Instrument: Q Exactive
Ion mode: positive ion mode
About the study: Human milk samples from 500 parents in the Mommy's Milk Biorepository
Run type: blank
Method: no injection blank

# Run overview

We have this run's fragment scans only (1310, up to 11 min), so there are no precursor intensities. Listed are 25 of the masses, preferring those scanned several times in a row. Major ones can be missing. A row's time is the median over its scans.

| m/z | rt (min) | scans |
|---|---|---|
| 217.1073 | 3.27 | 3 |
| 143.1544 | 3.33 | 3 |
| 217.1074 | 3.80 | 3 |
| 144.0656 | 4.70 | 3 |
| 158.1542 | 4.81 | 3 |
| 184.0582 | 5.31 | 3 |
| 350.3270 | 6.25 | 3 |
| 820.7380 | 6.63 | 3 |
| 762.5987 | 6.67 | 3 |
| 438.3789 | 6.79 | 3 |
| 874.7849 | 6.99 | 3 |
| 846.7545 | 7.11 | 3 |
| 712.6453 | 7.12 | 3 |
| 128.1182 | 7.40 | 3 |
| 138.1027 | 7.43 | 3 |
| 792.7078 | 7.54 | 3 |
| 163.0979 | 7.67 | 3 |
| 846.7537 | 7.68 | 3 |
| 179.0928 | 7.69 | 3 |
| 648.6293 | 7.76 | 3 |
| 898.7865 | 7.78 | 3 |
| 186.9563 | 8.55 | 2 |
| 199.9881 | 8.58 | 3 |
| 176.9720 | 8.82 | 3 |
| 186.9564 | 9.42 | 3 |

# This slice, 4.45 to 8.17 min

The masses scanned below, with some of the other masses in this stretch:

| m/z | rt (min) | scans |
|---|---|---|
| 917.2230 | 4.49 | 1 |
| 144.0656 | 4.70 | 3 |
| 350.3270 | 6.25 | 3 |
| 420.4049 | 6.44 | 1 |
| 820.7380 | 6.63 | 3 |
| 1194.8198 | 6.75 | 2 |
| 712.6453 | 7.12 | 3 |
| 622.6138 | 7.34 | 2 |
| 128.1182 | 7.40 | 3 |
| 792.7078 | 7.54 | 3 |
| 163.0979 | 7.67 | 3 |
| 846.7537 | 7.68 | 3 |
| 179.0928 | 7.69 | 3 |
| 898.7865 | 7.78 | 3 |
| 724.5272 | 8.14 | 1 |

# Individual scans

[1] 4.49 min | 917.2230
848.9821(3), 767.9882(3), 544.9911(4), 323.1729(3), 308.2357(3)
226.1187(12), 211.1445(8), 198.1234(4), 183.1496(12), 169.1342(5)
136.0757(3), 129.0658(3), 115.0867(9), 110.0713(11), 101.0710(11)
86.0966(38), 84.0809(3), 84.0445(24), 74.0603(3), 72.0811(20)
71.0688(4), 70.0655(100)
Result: Low-mass fragments fit 115.0867 C5H11N2O+, 110.0713 C5H8N3+, 101.0710 C4H9N2O+, 86.0966 C5H12N+, 84.0445 C4H6NO+, 72.0811 C4H10N+, 70.0655 C4H8N+. Commonly read as 86.0966 (leucine or isoleucine immonium), 84.0445 (glutamate or glutamine fragment), 70.0655 (proline immonium), though other structures fit.

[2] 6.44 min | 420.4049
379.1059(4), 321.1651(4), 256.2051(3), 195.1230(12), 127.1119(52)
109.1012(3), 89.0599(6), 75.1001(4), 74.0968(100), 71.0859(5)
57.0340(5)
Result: Low-mass fragments fit 127.1119 C8H15O+, 89.0599 C4H9O2+, 74.0968 C4H12N+, 71.0859 C5H11+.

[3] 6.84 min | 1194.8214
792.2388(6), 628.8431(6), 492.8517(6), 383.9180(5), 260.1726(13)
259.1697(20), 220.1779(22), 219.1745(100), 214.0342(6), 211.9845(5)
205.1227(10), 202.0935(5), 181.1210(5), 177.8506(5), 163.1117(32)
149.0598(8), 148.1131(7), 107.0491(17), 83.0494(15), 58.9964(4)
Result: [M+NH4]+ of C73H108O12, probably Antioxidant 1010, CC(C)(C)c1cc(CCC(=O)OCC(COC(=O)CCc2cc(C(C)(C)C)c(O)c(C(C)(C)C)c2)(COC(=O)CCc2cc(C(C)(C)C)c(O)c(C(C)(C)C)c2)COC(=O)CCc2cc(C(C)(C)C)c(O)c(C(C)(C)C)c2)cc(C(C)(C)C)c1O. (p = 0.71).
Peaks:
- 259.1697 = C17H23O2+
- 219.1745 = C15H23O+ (piece *Cc1cc(C(C)(C)C)c(O)c(C(C)(C)C)c1)
- 214.0342 = C8H8NO6+
- 205.1227 = C13H17O2+
- 163.1117 = C11H15O+
- 149.0598 = C9H9O2+
- 107.0491 = C7H7O+ hydroxybenzyl
- 83.0494 = C5H7O+
Structure candidates for C73H108O12 [M+NH4]+, most likely first:
- Antioxidant 1010, CC(C)(C)c1cc(CCC(=O)OCC(COC(=O)CCc2cc(C(C)(C)C)c(O)c(C(C)(C)C)c2)(COC(=O)CCc2cc(C(C)(C)C)c(O)c(C(C)(C)C)c2)COC(=O)CCc2cc(C(C)(C)C)c(O)c(C(C)(C)C)c2)cc(C(C)(C)C)c1O 0.71
- not listed 0.29

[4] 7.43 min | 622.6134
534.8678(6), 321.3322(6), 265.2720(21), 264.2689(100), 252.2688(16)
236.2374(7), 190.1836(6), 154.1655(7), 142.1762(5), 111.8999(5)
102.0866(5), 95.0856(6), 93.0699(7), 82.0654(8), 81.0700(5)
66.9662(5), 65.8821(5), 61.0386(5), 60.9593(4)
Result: C40H80NO3+; most likely C40H79NO3 as [M+H]+. No structure assigned. (p = 0.93). Class: Sphingolipids. A better scan would help confirm this.
Peaks:
- 264.2689 = C18H34N+
- 252.2688 = C17H34N+
- 236.2374 = C16H30N+
- 95.0856 = C7H11+
- 93.0699 = C7H9+
- 82.0654 = C5H8N+
- 81.0700 = C6H9+

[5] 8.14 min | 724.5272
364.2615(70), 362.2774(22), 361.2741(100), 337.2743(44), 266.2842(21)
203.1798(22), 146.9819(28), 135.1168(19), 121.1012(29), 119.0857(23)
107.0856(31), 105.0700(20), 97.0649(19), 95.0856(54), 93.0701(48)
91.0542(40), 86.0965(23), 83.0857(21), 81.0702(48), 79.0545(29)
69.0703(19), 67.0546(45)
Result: The ion is C41H75NO7P+. (p = 0.98). Class: Glycerophospholipids. A better scan would help confirm this.
Peaks:
- 364.2615 = C18H39NO4P+
- 361.2741 = C23H37O3+
- 337.2743 = C21H37O3+
- 266.2842 = C18H36N+
- 203.1798 = C15H23+
- 135.1168 = C10H15+
- 121.1012 = C9H13+
- 119.0857 = C9H11+
- 107.0856 = C8H11+
- 105.0700 = C8H9+
- 97.0649 = C6H9O+
- 95.0856 = C7H11+
- 93.0701 = C7H9+
- 91.0542 = C7H7+
- 86.0965 = C5H12N+
- 83.0857 = C6H11+
- 81.0702 = C6H9+
- 79.0545 = C6H7+
- 69.0703 = C5H9+
- 67.0546 = C5H7+

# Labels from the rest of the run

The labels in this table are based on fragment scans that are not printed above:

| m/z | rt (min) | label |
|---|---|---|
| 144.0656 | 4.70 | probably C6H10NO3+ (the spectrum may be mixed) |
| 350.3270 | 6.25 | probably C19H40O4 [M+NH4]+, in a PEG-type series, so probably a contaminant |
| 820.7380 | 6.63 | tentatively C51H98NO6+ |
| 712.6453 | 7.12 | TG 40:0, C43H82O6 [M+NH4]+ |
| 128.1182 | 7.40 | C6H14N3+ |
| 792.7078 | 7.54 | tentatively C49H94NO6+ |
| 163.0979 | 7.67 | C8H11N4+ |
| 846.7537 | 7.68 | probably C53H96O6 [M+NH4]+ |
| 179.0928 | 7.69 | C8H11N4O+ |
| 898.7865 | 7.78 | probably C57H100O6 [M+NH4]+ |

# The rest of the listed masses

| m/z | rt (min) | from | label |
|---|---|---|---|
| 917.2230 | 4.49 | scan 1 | no label |
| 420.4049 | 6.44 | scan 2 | no label |
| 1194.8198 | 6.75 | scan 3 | likely Antioxidant 1010, C73H108O12 [M+NH4]+, usually a lab contaminant |
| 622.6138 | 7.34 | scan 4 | probably C40H79NO3 [M+H]+ |
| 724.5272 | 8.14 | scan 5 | probably C41H75NO7P+ |